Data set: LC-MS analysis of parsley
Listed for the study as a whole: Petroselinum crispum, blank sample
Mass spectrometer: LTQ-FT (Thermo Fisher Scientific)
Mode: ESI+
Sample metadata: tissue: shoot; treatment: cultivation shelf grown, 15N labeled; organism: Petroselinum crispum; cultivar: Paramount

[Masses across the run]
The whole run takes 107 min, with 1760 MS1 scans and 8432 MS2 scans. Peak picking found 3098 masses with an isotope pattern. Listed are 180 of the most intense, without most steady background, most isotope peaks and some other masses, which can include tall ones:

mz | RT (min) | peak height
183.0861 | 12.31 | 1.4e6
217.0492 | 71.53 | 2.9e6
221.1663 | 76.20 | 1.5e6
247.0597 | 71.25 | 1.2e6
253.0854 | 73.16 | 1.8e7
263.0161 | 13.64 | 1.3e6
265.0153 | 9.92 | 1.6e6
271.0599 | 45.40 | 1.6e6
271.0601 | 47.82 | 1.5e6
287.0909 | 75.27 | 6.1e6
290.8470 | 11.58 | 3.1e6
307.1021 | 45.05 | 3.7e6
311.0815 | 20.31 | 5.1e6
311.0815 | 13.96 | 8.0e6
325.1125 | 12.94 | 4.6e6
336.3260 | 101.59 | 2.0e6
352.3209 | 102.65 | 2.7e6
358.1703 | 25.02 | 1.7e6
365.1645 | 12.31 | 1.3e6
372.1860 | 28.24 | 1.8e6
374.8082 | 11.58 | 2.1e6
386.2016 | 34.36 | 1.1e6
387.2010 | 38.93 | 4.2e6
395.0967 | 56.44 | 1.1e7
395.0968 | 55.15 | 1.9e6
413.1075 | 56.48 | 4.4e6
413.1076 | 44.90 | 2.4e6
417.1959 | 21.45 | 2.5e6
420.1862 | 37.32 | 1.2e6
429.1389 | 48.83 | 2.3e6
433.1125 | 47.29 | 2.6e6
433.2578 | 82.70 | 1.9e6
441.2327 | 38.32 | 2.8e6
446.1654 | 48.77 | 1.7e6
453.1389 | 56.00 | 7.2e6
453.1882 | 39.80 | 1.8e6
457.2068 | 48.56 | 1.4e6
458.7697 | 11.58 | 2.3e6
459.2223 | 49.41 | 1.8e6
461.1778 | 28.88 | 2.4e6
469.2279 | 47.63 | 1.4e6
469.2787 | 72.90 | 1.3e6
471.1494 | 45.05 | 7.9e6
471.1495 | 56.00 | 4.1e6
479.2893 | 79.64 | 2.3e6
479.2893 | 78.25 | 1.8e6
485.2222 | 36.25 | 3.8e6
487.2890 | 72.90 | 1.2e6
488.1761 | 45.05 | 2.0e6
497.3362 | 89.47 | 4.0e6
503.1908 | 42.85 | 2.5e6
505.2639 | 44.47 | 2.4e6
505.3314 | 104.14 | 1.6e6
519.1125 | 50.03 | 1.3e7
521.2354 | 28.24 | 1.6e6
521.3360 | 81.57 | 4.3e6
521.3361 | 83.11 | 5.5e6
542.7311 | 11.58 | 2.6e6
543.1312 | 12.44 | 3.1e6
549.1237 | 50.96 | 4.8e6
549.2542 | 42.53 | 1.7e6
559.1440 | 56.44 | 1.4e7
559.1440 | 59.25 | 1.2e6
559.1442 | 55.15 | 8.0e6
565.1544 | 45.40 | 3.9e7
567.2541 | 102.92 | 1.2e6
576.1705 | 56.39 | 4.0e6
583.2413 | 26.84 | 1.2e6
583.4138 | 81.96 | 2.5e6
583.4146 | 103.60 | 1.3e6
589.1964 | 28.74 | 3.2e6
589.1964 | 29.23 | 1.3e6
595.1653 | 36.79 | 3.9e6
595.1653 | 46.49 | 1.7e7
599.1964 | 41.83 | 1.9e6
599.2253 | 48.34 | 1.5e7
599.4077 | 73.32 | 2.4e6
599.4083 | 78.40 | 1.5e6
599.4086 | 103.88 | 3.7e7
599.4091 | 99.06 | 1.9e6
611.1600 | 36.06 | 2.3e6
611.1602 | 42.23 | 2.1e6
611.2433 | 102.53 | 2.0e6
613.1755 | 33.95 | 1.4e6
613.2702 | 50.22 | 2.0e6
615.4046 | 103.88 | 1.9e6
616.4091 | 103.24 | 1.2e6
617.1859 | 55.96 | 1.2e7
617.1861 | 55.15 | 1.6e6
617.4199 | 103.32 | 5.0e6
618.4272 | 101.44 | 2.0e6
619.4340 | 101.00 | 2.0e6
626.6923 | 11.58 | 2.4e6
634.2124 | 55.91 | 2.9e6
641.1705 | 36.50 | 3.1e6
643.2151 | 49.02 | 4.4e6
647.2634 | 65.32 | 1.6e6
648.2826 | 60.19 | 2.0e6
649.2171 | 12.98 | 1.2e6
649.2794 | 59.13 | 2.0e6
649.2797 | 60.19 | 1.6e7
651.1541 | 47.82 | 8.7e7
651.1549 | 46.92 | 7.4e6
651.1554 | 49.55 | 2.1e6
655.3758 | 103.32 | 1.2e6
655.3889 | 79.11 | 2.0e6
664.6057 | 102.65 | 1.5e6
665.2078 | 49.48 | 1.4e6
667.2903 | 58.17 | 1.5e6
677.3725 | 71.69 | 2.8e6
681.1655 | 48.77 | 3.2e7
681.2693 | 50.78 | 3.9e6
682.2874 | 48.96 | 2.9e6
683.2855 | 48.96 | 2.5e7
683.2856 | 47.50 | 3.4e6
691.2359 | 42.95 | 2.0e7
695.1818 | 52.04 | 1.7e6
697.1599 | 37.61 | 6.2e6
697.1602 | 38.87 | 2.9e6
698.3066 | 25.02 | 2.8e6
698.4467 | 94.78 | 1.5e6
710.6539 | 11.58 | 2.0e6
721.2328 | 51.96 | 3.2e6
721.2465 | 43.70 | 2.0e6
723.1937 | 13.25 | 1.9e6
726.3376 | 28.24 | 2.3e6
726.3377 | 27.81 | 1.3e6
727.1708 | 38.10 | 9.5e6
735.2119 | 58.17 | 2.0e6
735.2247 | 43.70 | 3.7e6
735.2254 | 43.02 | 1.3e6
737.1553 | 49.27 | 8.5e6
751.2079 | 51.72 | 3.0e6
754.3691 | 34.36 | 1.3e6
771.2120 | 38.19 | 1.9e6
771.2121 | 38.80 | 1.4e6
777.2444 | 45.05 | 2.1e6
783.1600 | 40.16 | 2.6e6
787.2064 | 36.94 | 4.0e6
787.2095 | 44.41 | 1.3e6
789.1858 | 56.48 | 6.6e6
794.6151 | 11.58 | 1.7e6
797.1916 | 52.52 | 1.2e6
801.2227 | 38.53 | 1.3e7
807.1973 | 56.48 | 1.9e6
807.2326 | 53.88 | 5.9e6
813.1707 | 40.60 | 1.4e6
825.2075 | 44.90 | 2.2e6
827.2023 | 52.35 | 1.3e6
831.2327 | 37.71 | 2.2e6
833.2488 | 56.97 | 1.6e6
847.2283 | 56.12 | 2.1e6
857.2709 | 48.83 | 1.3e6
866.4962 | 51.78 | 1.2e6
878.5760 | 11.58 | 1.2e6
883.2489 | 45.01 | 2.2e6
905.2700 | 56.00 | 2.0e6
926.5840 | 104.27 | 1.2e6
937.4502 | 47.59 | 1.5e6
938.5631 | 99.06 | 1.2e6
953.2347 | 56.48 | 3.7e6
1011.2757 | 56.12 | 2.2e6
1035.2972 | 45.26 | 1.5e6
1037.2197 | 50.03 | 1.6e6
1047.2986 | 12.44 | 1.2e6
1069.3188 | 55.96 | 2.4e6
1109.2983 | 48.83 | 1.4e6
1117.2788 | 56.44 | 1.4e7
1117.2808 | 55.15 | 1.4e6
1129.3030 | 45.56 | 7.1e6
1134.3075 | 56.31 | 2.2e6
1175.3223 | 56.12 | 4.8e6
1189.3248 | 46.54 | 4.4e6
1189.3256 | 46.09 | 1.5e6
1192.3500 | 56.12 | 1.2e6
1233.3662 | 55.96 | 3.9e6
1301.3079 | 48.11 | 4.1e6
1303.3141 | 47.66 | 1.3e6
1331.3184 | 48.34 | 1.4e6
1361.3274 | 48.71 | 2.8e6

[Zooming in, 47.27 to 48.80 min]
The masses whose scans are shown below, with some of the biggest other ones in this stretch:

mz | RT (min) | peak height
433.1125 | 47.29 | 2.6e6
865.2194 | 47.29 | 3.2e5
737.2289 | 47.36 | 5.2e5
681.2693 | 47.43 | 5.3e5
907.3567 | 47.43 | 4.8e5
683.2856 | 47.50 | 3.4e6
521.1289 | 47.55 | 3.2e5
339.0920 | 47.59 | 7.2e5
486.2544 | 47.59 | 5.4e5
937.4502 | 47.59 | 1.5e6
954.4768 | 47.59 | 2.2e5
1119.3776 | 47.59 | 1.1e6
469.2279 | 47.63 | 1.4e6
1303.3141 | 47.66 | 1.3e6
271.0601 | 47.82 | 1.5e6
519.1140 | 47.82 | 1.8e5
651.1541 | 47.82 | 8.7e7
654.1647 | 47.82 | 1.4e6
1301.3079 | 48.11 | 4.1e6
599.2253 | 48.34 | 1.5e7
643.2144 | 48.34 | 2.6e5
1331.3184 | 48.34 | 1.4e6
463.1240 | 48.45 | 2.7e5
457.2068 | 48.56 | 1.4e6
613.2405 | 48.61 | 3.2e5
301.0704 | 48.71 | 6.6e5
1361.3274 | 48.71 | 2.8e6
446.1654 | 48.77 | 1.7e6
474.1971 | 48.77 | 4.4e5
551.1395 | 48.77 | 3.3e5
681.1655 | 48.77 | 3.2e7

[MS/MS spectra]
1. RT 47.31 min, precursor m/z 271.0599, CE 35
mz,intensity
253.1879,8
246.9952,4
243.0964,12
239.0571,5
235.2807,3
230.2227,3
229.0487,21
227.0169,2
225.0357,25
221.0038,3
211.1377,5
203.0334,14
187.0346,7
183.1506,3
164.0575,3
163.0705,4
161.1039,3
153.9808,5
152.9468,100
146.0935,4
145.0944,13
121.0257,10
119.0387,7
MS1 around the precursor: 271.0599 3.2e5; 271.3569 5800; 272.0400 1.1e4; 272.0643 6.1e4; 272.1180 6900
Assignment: Best ion formula, uncertain: C15H11O5+. Much of the strong signal is not assigned to this ion.

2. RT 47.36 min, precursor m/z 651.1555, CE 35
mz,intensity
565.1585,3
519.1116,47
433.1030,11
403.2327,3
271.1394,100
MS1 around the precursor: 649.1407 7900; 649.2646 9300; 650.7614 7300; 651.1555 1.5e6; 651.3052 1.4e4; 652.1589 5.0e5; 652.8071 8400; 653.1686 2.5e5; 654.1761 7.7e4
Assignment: Neutral losses: C5H8O4 to 519.1116. Tentative formulas, best first: C21H37N2O17P2+, score 0.36. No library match.

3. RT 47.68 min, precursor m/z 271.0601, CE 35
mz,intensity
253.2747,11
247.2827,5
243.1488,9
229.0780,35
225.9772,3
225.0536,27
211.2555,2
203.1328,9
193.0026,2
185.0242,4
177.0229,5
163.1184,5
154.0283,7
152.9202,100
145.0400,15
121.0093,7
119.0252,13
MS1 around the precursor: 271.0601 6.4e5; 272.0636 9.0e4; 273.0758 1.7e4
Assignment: Best ion formula, uncertain: C15H11O5+. This scan alone may not settle the call. Much of the strong signal is not assigned to this ion.

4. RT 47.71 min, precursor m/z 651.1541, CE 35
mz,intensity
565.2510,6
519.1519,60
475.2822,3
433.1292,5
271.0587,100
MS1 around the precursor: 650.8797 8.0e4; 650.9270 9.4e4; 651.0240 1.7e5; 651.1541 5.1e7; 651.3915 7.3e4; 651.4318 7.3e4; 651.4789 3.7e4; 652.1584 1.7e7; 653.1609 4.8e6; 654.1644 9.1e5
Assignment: Tentative formulas, best first: C27H32NaO17+, score 0.48. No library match.

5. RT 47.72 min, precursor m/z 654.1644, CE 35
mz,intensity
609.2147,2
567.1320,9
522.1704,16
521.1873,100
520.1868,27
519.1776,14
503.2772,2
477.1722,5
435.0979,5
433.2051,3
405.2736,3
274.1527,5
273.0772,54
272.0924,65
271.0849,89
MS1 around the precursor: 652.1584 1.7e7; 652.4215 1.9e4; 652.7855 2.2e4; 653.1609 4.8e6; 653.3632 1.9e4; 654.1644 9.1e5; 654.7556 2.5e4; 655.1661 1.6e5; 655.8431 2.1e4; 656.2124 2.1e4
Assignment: Tentative formulas, best first: C20H36N3O19S+, score 0.19. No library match.

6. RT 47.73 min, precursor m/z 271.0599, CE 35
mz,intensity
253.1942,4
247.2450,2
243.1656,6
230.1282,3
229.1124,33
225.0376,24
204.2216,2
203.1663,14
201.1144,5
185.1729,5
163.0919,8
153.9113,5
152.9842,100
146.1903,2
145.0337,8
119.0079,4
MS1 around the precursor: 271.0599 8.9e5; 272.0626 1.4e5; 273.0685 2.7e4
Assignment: Best ion formula, uncertain: C15H11O5+. This scan alone may not settle the call. Much of the strong signal is not assigned to this ion.

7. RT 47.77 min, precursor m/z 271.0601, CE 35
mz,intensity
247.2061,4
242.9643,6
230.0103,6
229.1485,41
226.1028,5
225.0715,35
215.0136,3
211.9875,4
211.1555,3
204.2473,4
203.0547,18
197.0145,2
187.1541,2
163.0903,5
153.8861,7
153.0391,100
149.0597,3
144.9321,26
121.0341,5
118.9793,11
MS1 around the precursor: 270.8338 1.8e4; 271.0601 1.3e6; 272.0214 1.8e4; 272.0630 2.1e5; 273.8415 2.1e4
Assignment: Best ion formula, uncertain: C15H11O5+. This scan alone may not settle the call. Much of the strong signal is not assigned to this ion.

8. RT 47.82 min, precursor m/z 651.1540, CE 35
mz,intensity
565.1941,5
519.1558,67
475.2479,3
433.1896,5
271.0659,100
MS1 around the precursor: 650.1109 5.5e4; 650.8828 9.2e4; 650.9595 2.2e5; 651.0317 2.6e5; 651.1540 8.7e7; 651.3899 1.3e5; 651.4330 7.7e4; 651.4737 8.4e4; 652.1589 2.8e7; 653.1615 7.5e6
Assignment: Tentative formulas, best first: C37H26F3N2O4S+, score 0.23. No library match.

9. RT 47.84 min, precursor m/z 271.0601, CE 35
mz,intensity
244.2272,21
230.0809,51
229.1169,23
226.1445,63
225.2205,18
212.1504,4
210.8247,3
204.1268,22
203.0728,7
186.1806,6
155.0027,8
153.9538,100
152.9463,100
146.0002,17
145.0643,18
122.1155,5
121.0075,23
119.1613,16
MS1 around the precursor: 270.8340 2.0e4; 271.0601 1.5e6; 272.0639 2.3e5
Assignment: Best ion formula, uncertain: C15H11O5+. This scan alone may not settle the call.

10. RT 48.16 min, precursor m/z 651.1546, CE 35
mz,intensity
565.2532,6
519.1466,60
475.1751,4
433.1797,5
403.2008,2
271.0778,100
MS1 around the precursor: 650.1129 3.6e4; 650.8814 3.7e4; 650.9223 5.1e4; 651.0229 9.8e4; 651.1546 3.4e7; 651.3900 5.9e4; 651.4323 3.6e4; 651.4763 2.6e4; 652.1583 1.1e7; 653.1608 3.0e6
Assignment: Tentative formulas, best first: C23H32N4O16P+, score 0.13. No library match.

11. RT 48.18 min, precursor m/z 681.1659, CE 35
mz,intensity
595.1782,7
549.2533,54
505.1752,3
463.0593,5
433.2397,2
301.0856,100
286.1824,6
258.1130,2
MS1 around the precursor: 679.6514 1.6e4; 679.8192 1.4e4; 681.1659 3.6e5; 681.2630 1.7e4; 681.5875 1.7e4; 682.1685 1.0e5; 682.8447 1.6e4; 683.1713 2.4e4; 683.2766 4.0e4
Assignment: Tentative formulas, best first: C36H35FKN2O4S2+, score 0.12. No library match.

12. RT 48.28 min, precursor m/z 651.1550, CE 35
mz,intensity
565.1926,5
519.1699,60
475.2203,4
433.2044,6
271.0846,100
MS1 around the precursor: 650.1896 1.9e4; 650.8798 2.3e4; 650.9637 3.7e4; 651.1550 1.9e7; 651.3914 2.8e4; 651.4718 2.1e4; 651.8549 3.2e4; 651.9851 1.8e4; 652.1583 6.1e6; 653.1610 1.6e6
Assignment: Composition C29H31O17+; not identified further. This scan alone may not settle the call. Much of the strong signal is not assigned to this ion.

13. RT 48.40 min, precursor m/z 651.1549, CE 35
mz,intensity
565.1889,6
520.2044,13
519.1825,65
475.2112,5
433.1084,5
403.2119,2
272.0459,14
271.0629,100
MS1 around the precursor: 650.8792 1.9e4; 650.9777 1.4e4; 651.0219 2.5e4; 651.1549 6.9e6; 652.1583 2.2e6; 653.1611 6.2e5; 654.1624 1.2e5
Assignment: Composition C29H31O17+; not identified further. This scan alone may not settle the call. Much of the strong signal is not assigned to this ion.

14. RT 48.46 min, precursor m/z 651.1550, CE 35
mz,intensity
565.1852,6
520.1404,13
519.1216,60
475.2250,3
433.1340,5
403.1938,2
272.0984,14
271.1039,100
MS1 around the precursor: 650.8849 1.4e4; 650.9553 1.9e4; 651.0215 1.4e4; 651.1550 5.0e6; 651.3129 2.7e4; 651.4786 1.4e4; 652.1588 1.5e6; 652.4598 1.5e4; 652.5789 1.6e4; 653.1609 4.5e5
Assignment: Composition C29H31O17+; not identified further. This scan alone may not settle the call.

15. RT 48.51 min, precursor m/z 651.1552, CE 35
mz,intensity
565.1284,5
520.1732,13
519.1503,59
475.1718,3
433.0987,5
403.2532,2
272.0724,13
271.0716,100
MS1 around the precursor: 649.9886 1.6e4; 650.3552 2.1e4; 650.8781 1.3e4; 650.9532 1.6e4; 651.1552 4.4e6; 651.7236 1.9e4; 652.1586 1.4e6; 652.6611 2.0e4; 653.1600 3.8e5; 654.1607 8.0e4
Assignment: Composition C29H31O17+; not identified further. This scan alone may not settle the call. Much of the strong signal is not assigned to this ion.

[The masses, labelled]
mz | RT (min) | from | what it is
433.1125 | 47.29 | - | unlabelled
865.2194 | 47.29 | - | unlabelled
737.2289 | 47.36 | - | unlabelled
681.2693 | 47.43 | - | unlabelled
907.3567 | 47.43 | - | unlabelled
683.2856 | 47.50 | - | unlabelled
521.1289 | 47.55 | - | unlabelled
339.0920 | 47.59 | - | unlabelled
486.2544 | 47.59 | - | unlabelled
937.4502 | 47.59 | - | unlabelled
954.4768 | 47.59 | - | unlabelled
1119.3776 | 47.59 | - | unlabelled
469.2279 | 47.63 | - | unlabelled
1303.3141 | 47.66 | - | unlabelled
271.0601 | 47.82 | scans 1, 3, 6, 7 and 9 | tentatively C15H11O5+ (the spectrum may be mixed)
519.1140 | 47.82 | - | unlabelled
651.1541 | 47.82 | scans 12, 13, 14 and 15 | probably C29H31O17+ (the spectrum may be mixed)
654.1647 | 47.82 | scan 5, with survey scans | probably an isotope peak of 651.1541
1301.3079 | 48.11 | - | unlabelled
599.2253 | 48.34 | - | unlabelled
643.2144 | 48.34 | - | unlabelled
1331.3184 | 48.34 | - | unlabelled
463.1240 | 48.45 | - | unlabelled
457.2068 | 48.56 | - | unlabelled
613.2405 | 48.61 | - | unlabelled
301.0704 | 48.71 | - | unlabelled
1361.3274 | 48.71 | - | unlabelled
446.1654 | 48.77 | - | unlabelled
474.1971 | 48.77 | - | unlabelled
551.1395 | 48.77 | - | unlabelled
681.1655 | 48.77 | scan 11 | unlabelled